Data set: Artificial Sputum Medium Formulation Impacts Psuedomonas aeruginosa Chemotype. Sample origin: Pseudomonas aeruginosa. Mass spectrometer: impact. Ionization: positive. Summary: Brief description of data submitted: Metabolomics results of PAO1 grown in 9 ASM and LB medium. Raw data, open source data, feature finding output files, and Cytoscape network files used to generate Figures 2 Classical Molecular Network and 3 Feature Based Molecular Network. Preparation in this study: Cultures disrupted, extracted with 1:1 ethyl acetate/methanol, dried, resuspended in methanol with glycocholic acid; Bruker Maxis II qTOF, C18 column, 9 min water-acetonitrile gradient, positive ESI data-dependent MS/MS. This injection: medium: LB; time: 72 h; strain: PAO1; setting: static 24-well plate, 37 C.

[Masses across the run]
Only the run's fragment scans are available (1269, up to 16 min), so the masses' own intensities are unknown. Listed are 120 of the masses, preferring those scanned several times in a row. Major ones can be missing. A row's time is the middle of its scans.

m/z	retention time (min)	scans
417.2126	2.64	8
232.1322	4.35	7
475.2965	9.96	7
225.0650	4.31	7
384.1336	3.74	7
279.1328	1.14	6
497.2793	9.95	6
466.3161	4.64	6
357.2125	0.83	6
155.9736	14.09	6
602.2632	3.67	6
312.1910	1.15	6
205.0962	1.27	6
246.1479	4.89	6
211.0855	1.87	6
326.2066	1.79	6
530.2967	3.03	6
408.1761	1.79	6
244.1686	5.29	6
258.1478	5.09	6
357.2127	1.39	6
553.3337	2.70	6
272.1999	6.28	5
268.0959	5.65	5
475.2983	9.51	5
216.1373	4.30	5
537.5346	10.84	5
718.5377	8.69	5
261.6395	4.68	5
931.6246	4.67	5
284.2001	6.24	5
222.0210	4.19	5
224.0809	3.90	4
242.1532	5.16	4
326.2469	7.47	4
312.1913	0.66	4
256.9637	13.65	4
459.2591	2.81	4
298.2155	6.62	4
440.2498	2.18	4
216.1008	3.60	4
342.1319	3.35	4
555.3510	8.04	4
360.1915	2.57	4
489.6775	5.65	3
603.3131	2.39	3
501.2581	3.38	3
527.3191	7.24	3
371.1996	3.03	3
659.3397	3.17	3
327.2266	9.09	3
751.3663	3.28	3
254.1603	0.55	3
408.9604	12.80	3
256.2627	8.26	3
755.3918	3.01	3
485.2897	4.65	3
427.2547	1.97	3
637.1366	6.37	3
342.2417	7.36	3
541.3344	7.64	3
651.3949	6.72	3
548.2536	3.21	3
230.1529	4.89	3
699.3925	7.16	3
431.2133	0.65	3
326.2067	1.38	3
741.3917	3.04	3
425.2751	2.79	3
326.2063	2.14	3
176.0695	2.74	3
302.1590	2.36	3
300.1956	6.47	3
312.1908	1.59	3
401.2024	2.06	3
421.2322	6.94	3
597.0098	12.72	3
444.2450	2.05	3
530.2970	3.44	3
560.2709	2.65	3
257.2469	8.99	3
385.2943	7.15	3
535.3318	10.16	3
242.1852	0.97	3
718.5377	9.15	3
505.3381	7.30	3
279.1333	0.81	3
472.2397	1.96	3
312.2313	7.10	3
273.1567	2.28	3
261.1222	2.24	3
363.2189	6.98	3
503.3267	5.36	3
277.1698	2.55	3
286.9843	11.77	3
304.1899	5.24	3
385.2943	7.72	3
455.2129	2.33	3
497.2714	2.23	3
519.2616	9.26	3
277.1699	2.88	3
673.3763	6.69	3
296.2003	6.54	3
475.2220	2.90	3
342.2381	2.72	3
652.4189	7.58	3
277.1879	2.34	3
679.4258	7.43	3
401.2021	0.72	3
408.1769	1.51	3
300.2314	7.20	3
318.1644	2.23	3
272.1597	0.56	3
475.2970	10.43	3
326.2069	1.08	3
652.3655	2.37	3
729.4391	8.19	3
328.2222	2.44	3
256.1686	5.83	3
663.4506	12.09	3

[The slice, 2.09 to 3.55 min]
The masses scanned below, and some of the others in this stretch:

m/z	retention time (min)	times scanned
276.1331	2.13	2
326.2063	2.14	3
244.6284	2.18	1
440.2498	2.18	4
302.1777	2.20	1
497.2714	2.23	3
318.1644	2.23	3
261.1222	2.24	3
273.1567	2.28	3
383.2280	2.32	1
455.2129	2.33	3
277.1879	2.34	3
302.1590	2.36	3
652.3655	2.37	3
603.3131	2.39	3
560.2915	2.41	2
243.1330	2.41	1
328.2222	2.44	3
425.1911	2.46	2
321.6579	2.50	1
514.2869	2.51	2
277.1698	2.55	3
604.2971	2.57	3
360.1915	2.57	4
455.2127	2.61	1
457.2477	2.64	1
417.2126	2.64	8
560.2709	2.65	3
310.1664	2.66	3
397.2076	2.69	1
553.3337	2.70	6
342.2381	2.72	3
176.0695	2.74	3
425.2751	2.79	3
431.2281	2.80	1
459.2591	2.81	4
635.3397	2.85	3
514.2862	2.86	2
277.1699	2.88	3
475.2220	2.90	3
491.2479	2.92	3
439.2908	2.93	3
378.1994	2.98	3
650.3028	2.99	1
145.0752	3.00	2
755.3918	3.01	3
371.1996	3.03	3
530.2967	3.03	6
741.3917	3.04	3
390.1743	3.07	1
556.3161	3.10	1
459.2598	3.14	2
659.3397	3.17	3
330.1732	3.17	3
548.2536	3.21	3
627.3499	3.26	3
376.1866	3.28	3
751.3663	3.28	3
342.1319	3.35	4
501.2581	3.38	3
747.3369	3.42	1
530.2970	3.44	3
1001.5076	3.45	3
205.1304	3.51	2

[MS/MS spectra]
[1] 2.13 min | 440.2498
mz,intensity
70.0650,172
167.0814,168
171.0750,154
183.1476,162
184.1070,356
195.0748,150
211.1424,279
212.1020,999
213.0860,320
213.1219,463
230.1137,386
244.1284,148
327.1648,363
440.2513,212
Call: Likely formula C20H33N5O6 ([M+H]+, ion C20H34N5O6+). Confidence 0.97.
Chance of each structure for C20H33N5O6 [M+H]+: CCC(C)C(N)C(=O)N1CCCC1C(=O)NC(CC(N)=O)C(=O)N1CCCC1C(=O)O (in silico) 0.07 | CC(C)CC(N)C(=O)N1CCCC1C(=O)NC(CC(N)=O)C(=O)N1CCCC1C(=O)O (in silico) 0.05 | none of these 0.88
Peak assignments: 70.0650 C4H8N+ | 167.0814 C8H11N2O2+ | 171.0750 C7H11N2O3+ | 183.1476 C10H19N2O+ | 184.1070 C8H14N3O2+ | 195.0748 C9H11N2O3+ | 211.1424 C11H19N2O2+ | 212.1020 C9H14N3O3+ | 213.0860 C9H13N2O4+ | 213.1219 C10H17N2O3+ | 244.1284 C10H18N3O4+ | 327.1648 C14H23N4O5+ | 440.2513 C20H34N5O6+ precursor

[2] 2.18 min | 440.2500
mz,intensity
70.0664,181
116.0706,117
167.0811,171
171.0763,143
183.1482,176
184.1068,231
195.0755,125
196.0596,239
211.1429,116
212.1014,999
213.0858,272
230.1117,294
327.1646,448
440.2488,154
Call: Likely formula C20H33N5O6 ([M+H]+, ion C20H34N5O6+). Confidence 0.94.
Chance of each structure for C20H33N5O6 [M+H]+: CCC(C)C(N)C(=O)N1CCCC1C(=O)NC(CC(N)=O)C(=O)N1CCCC1C(=O)O (in silico) 0.06 | CC(C)CC(N)C(=O)N1CCCC1C(=O)NC(CC(N)=O)C(=O)N1CCCC1C(=O)O (in silico) 0.04 | none of these 0.90
Peak assignments: 116.0706 C5H10NO2+ | 167.0811 C8H11N2O2+ | 171.0763 C7H11N2O3+ | 183.1482 C10H19N2O+ | 184.1068 C8H14N3O2+ | 195.0755 C9H11N2O3+ | 196.0596 C9H10NO4+ | 211.1429 C11H19N2O2+ | 212.1014 C9H14N3O3+ | 213.0858 C9H13N2O4+ | 230.1117 C9H16N3O4+ | 327.1646 C14H23N4O5+ | 440.2488 C20H34N5O6+ precursor

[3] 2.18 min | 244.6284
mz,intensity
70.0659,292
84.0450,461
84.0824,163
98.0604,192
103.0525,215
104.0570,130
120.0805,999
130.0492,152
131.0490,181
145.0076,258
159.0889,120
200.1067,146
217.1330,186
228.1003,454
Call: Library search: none. No confident formula.

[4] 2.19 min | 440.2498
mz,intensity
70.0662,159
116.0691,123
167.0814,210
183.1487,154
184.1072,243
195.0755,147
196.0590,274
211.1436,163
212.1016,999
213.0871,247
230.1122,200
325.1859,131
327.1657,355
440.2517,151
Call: Likely formula C20H33N5O6 ([M+H]+, ion C20H34N5O6+). Confidence 0.97.
Chance of each structure for C20H33N5O6 [M+H]+: CC(C)CC(N)C(=O)N1CCCC1C(=O)NC(CC(N)=O)C(=O)N1CCCC1C(=O)O (in silico) 0.06 | CCC(C)C(N)C(=O)N1CCCC1C(=O)NC(CC(N)=O)C(=O)N1CCCC1C(=O)O (in silico) 0.04 | none of these 0.90
Peak assignments: 167.0814 C8H11N2O2+ | 183.1487 C10H19N2O+ | 184.1072 C8H14N3O2+ | 195.0755 C9H11N2O3+ | 196.0590 C9H10NO4+ | 211.1436 C11H19N2O2+ | 212.1016 C9H14N3O3+ | 230.1122 C9H16N3O4+ | 325.1859 C15H25N4O4+ | 440.2517 C20H34N5O6+ precursor

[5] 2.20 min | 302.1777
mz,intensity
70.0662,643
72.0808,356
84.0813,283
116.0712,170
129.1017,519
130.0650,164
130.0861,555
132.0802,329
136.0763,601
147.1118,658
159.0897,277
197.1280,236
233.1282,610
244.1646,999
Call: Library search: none. No confident formula. By mass alone: 147.1118 C6H15N2O2+, 130.0861 C6H12NO2+, 129.1017 C6H13N2O+, 72.0808 C4H10N+.

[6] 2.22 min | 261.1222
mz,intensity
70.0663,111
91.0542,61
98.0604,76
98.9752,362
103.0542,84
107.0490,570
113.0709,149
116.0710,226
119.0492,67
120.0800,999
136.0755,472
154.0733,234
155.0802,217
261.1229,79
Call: The ion is C14H17N2O3+. Confidence 1.00. Likely class: Carboxylic acids and derivatives.
Peak assignments: 91.0542 C7H7+ | 98.0604 C5H8NO+ | 103.0542 C8H7+ | 107.0490 C7H7O+ | 113.0709 C5H9N2O+ | 116.0710 C5H10NO2+ | 119.0492 C8H7O+ | 120.0800 C8H10N+ | 136.0755 C8H10NO+ | 154.0733 C7H10N2O2+• | 155.0802 C7H11N2O2+ | 261.1229 C14H17N2O3+ precursor

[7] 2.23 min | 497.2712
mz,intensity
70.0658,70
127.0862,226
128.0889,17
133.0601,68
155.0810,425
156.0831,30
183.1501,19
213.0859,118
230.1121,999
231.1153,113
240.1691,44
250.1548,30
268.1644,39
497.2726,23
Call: [M+H]+ of C22H36N6O7; a weak lead is CCC(C)C(NC(=O)C1CCCN1C(=O)CN)C(=O)N1CCCC1C(=O)NC(CC(N)=O)C(=O)O or something close to it. Confidence 0.52. Likely class: Polypeptides.
Peak assignments: 127.0862 C6H11N2O+ | 133.0601 C4H9N2O3+ | 155.0810 C7H11N2O2+ | 213.0859 C9H13N2O4+ | 230.1121 C9H16N3O4+ | 240.1691 C12H22N3O2+ | 497.2726 C22H37N6O7+ precursor

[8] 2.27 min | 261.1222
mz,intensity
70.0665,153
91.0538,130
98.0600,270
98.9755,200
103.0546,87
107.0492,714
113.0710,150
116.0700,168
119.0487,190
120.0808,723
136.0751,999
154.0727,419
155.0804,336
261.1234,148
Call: Formula C14H16N2O3, ion [M+H]+. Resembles cyclo(tyrosyl-prolyl) (O=C1C(Cc2ccc(O)cc2)N=C(O)C2CCCN12) but not peak for peak; possibly an isomer. (Carboxylic acids and derivatives).
Peak assignments: 91.0538 C7H7+ | 98.0600 C5H8NO+ | 107.0492 C7H7O+ | 113.0710 C5H9N2O+ | 119.0487 C8H7O+ | 136.0751 C8H10NO+ | 154.0727 C7H10N2O2+• | 155.0804 C7H11N2O2+ | 261.1234 C14H17N2O3+ precursor

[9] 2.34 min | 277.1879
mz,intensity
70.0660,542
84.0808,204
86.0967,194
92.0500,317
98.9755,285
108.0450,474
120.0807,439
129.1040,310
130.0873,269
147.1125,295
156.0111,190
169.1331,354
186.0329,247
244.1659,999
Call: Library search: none. No confident formula. By mass alone: 169.1331 C9H17N2O+, 147.1125 C6H15N2O2+, 84.0808 C5H10N+. Often a marker: 84.0808 (lysine or pipecolate immonium); isomers are possible.

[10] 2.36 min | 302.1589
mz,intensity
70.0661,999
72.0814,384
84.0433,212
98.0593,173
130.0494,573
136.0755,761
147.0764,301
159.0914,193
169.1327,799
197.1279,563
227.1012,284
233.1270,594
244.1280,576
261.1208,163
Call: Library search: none. No confident formula. By mass alone: 169.1327 C9H17N2O+, 159.0914 C10H11N2+, 136.0755 C8H10NO+, 130.0494 C5H8NO3+, 84.0433 C4H6NO+. Often a marker: 159.0914 (tryptophan immonium), 136.0755 (tyrosine immonium), 84.0433 (glutamate or glutamine fragment); isomers are possible.

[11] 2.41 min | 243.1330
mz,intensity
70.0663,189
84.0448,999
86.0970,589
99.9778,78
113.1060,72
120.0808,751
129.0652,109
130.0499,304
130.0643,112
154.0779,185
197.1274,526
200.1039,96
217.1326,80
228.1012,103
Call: Likely formula C11H18N2O4 ([M+H]+, ion C11H19N2O4+). Confidence 0.80. Likely class: Carboxylic acids and derivatives.
Chance of each structure for C11H18N2O4 [M+H]+: Pyroglutamylleucine, CC(C)CC(NC(=O)C1CCC(=O)N1)C(=O)O 0.14 | PyroglutamylIsoleucine, CCC(C)C(NC(=O)C1CCC(=O)N1)C(=O)O 0.07 | none of these 0.79
Peak assignments: 84.0448 C4H6NO+ | 113.1060 C6H13N2+ | 120.0808 C8H10N+ | 129.0652 C5H9N2O2+ | 130.0499 C5H8NO3+ | 130.0643 C9H8N+ | 197.1274 C10H17N2O2+ (CH2O2 lost)

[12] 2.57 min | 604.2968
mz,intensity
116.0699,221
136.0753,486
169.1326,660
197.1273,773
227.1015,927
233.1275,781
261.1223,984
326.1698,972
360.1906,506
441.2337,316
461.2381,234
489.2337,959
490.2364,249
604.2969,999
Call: [M+H]+ of C29H41N5O9; probably beta-casochemotide-1, CC(C)C(NC(=O)C1CCCN1C(=O)C(N)Cc1ccc(O)cc1)C(=O)NC(CCC(=O)O)C(=O)N1CCCC1C(=O)O or a near isomer. Confidence 0.74.
Peak assignments: 116.0699 C5H10NO2+ | 136.0753 C8H10NO+ | 169.1326 C9H17N2O+ | 197.1273 C10H17N2O2+ | 227.1015 C10H15N2O4+ | 233.1275 C13H17N2O2+ | 261.1223 C14H17N2O3+ | 326.1698 C15H24N3O5+ | 360.1906 C19H26N3O4+ | 461.2381 C23H33N4O6+ | 604.2969 C29H42N5O9+ precursor

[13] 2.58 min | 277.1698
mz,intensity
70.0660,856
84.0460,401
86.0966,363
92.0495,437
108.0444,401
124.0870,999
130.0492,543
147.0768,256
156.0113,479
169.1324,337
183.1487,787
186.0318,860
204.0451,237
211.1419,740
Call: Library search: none. No confident formula. By mass alone: 92.0495 C6H6N+, 86.0966 C5H12N+. Often a marker: 86.0966 (leucine or isoleucine immonium); isomers are possible.

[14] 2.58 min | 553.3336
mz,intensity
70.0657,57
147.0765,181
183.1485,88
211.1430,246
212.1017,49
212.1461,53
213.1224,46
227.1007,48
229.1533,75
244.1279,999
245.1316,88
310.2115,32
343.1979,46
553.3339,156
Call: [M+H]+ of C26H44N6O7; a weak lead is CC(C)CC(N)C(=O)N1CCCC1C(=O)NC(C(=O)N1CCCC1C(=O)NC(CCC(N)=O)C(=O)O)C(C)C or something close to it. Confidence 0.53.
Peak assignments: 70.0657 C4H8N+ | 147.0765 C5H11N2O3+ | 183.1485 C10H19N2O+ | 211.1430 C11H19N2O2+ | 212.1017 C9H14N3O3+ | 213.1224 C10H17N2O3+ | 227.1007 C10H15N2O4+ | 229.1533 C11H21N2O3+ | 244.1279 C10H18N3O4+ | 553.3339 C26H45N6O7+ precursor

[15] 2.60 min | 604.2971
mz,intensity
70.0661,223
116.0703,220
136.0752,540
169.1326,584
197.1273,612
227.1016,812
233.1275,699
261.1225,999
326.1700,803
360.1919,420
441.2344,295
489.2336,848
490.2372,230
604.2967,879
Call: [M+H]+ of C29H41N5O9; probably beta-casochemotide-1, CC(C)C(NC(=O)C1CCCN1C(=O)C(N)Cc1ccc(O)cc1)C(=O)NC(CCC(=O)O)C(=O)N1CCCC1C(=O)O or a near isomer. Confidence 0.74. Likely class: Polypeptides.
Peak assignments: 116.0703 C5H10NO2+ | 136.0752 C8H10NO+ | 169.1326 C9H17N2O+ | 197.1273 C10H17N2O2+ | 227.1016 C10H15N2O4+ | 233.1275 C13H17N2O2+ | 261.1225 C14H17N2O3+ | 326.1700 C15H24N3O5+ | 604.2967 C29H42N5O9+ precursor

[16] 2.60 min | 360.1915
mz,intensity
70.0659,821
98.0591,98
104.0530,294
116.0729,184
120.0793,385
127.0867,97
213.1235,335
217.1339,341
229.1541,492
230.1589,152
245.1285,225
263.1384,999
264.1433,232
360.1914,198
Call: Likely formula C19H25N3O4 ([M+H]+, ion C19H26N3O4+).

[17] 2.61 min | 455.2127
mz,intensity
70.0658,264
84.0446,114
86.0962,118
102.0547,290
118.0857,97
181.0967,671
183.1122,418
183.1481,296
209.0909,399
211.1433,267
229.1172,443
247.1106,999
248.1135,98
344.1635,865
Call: Ion formula probably C20H31N4O8+. Confidence 0.68.
Chance of each structure for C20H30N4O8 [M+H]+: CC(C)C(NC(=O)C(CCC(=O)O)NC(=O)C1CCCN1C(=O)C1CCC(=O)N1)C(=O)O (in silico) 0.12 | none of these 0.88
Peak assignments: 84.0446 C4H6NO+ | 86.0962 C5H12N+ | 102.0547 C4H8NO2+ | 118.0857 C5H12NO2+ | 181.0967 C9H13N2O2+ | 183.1122 C9H15N2O2+ | 183.1481 C10H19N2O+ | 209.0909 C10H13N2O3+ | 211.1433 C11H19N2O2+ | 229.1172 C10H17N2O4+ | 247.1106 C18H15O+

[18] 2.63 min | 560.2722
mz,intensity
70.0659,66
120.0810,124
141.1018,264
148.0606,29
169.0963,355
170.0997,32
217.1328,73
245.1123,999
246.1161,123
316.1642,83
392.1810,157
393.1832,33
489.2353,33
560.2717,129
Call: [M+H]+ of C27H37N5O8; probably CC(N)C(=O)N1CCCC1C(=O)NC(Cc1ccccc1)C(=O)N1CCCC1C(=O)NC(CCC(=O)O)C(=O)O or a near isomer. Confidence 0.78. Likely class: Polypeptides.
Peak assignments: 120.0810 C8H10N+ | 141.1018 C7H13N2O+ | 169.0963 C8H13N2O2+ | 217.1328 C13H17N2O+ | 245.1123 C10H17N2O5+ | 316.1642 C17H22N3O3+ | 560.2717 C27H38N5O8+ precursor

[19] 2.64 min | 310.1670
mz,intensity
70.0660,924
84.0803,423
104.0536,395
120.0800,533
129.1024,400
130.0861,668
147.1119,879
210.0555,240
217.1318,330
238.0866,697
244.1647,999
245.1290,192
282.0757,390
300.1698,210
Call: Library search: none. No confident formula. By mass alone: 130.0861 C6H12NO2+, 120.0800 C8H10N+, 84.0803 C5H10N+. Often a marker: 120.0800 (phenylalanine immonium), 84.0803 (lysine or pipecolate immonium); isomers are possible.

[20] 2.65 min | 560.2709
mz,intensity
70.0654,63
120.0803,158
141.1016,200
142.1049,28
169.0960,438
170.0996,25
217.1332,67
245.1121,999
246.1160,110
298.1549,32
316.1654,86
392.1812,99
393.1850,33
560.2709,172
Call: [M+H]+ of C27H37N5O8; probably CC(N)C(=O)N1CCCC1C(=O)NC(Cc1ccccc1)C(=O)N1CCCC1C(=O)NC(CCC(=O)O)C(=O)O or a near isomer. Confidence 0.78. Likely class: Polypeptides.
Peak assignments: 70.0654 C4H8N+ | 120.0803 C8H10N+ | 141.1016 C7H13N2O+ | 169.0960 C8H13N2O2+ | 217.1332 C13H17N2O+ | 245.1121 C10H17N2O5+ | 560.2709 C27H38N5O8+ precursor

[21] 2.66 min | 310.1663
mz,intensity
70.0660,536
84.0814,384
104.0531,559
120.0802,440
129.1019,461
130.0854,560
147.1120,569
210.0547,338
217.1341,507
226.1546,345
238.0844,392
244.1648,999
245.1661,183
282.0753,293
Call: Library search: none. No confident formula. By mass alone: 130.0854 C6H12NO2+, 129.1019 C6H13N2O+, 120.0802 C8H10N+. Often a marker: 120.0802 (phenylalanine immonium); isomers are possible.

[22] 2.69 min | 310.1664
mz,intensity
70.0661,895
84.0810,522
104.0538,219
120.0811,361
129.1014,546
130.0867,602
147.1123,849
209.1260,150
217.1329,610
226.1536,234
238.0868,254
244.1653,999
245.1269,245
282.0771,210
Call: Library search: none. No confident formula. By mass alone: 84.0810 C5H10N+. Often a marker: 84.0810 (lysine or pipecolate immonium); isomers are possible.

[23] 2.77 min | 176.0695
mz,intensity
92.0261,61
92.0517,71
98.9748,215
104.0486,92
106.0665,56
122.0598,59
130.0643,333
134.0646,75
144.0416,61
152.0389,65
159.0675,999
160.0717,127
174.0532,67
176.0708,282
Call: Likely formula C10H9NO2 ([M+H]+, ion C10H10NO2+). Confidence 0.92. Likely class: Quinolines and derivatives. A better scan would help confirm this.
Chance of each structure for C10H9NO2 [M+H]+: 1-hydroxy-2-methylquinolin-4-one, Cc1cc(=O)c2ccccc2n1O 0.41 | none of these 0.59
Peak assignments: 104.0486 C7H6N+ (C3H4O2 lost) | 122.0598 C7H8NO+ (C3H2O lost) | 130.0643 C9H8N+ (CH2O2 lost) | 159.0675 C10H9NO+• | 176.0708 C10H10NO2+ precursor

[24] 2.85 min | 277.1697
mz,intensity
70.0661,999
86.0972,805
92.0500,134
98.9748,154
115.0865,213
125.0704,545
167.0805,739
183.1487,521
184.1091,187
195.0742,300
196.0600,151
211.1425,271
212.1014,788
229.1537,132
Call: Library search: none. No confident formula. By mass alone: 115.0865 C5H11N2O+.

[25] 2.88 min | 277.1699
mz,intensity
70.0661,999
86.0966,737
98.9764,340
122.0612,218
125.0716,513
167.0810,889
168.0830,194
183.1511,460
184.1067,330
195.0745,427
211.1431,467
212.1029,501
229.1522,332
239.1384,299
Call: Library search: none. No confident formula. By mass alone: 86.0966 C5H12N+. Often a marker: 86.0966 (leucine or isoleucine immonium); isomers are possible.

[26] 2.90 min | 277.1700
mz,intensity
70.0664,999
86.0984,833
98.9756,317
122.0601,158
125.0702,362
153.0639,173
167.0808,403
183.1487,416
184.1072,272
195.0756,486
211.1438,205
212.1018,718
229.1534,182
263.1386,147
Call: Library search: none. No confident formula.

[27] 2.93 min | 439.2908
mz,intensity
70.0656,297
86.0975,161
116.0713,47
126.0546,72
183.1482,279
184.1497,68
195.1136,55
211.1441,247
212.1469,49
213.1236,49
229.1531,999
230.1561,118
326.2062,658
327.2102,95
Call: Likely formula C22H38N4O5 ([M+H]+, ion C22H39N4O5+). Confidence 0.85. Likely class: Polypeptides. A better scan would help confirm this.
Peak assignments: 70.0656 C4H8N+ | 126.0546 C6H8NO2+ | 183.1482 C10H19N2O+ | 229.1531 C11H21N2O3+ | 326.2062 C16H28N3O4+

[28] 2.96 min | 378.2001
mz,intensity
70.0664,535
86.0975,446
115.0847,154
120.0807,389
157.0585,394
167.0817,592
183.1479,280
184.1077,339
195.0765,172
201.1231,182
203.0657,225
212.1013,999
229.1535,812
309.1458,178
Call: Probably not a sample metabolite as such: magnesium adduct ion, MgC18H30N2O5+. Confidence 0.60.

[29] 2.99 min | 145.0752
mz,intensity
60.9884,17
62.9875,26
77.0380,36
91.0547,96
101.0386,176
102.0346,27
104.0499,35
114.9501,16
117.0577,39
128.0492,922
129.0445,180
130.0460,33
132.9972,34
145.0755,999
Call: Tentatively 4-Aminoquinoline, Nc1ccnc2ccccc12 (C9H8N2, [M+H]+). Confidence 0.59. Likely class: Quinolines and derivatives.
Chance of each structure for C9H8N2 [M+H]+: 4-Aminoquinoline, Nc1ccnc2ccccc12 0.59 | 2-aminoquinoline, Nc1ccc2ccccc2n1 0.15 | none of these 0.26
Peak assignments: 91.0547 C7H7+ (C2H2N2 lost) | 101.0386 C8H5+ (CH4N2 lost) | 128.0492 C9H6N+ (NH3 lost) | 129.0445 C8H5N2+ (CH4 lost) | 145.0755 C9H9N2+ precursor

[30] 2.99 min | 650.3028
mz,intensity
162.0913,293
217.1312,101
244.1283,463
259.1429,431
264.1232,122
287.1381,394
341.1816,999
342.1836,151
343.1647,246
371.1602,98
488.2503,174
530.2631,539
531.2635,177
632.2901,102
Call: Likely formula C30H43N5O11 ([M+H]+, ion C30H44N5O11+). Confidence 0.80.
Chance of each structure for C30H43N5O11 [M+H]+: NC(=O)CCC(NC(=O)C1CCCN1C(=O)C1CCCN1C(=O)C(Cc1ccccc1)NCC(=O)C(O)C(O)C(O)CO)C(=O)O (in silico) 0.15 | none of these 0.85
Peak assignments: 162.0913 C10H12NO+ | 217.1312 C11H15N5+• | 244.1283 C10H18N3O4+ | 259.1429 C15H19N2O2+ | 264.1232 C15H14N5+ | 287.1381 C16H19N2O3+ | 343.1647 C19H23N2O4+ | 488.2503 C29H34N3O4+ | 632.2901 C30H42N5O10+ (H2O lost)

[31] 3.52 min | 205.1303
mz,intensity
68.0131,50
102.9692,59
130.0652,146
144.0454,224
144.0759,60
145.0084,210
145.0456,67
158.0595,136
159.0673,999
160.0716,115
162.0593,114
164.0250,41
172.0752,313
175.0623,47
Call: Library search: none. No confident formula. By mass alone: 144.0759 C5H10N3O2+, 68.0131 C3H2NO+.

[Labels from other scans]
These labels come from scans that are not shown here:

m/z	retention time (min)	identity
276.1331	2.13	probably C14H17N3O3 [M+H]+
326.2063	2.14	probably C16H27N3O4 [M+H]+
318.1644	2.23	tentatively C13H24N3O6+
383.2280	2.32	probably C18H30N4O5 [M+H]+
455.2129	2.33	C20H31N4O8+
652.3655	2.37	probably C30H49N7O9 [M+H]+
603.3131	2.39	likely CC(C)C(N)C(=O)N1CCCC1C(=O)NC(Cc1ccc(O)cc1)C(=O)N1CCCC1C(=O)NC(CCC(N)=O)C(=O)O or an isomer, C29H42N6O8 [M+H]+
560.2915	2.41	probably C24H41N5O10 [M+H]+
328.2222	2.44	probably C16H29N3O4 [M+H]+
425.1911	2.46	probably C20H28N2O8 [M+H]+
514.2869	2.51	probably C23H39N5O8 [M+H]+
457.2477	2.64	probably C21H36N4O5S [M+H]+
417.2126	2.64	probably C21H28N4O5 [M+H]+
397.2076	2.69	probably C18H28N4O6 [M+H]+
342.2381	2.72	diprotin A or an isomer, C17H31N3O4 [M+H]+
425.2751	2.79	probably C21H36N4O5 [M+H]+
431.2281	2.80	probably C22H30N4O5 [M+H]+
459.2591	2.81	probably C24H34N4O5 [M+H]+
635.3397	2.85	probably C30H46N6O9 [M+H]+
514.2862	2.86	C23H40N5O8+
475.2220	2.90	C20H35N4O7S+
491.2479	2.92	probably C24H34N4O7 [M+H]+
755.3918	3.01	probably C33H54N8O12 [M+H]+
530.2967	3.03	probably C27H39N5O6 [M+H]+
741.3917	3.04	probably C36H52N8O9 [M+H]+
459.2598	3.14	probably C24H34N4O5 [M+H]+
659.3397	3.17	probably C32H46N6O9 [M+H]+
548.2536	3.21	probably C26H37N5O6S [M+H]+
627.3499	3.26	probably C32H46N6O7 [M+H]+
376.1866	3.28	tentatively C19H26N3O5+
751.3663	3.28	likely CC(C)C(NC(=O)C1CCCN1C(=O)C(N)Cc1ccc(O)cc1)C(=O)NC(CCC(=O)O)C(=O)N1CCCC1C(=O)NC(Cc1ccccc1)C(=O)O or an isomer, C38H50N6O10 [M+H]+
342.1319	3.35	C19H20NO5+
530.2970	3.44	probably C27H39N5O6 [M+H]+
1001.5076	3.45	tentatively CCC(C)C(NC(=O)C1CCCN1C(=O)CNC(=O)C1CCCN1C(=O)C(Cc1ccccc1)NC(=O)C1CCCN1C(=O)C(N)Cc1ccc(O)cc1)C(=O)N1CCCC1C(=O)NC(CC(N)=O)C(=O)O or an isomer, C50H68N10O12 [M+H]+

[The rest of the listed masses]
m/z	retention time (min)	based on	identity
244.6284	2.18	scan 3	no label
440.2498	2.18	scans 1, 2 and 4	probably C20H33N5O6 [M+H]+
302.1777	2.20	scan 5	no label
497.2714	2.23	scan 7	tentatively CCC(C)C(NC(=O)C1CCCN1C(=O)CN)C(=O)N1CCCC1C(=O)NC(CC(N)=O)C(=O)O or an isomer, C22H36N6O7 [M+H]+
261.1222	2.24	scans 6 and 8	tentatively cyclo(tyrosyl-prolyl) or an isomer, C14H16N2O3 [M+H]+
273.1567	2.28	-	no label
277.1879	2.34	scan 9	no label
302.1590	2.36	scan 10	no label
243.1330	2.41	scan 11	probably C11H18N2O4 [M+H]+
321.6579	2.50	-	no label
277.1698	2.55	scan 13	no label
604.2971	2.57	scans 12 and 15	likely beta-casochemotide-1 or an isomer, C29H41N5O9 [M+H]+
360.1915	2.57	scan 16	probably C19H25N3O4 [M+H]+
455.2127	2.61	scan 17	tentatively C20H31N4O8+
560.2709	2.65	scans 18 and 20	likely CC(N)C(=O)N1CCCC1C(=O)NC(Cc1ccccc1)C(=O)N1CCCC1C(=O)NC(CCC(=O)O)C(=O)O or an isomer, C27H37N5O8 [M+H]+
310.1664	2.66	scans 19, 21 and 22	no label
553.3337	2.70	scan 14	tentatively CC(C)CC(N)C(=O)N1CCCC1C(=O)NC(C(=O)N1CCCC1C(=O)NC(CCC(N)=O)C(=O)O)C(C)C or an isomer, C26H44N6O7 [M+H]+
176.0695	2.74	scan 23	probably C10H9NO2 [M+H]+
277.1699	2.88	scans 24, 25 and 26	no label
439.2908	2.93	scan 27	probably C22H38N4O5 [M+H]+
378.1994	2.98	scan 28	probably a magnesium adduct ion
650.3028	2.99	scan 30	probably C30H43N5O11 [M+H]+
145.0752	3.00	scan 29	tentatively 4-Aminoquinoline, C9H8N2 [M+H]+
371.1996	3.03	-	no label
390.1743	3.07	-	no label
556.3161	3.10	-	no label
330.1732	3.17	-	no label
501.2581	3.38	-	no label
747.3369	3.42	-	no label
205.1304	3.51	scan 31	no label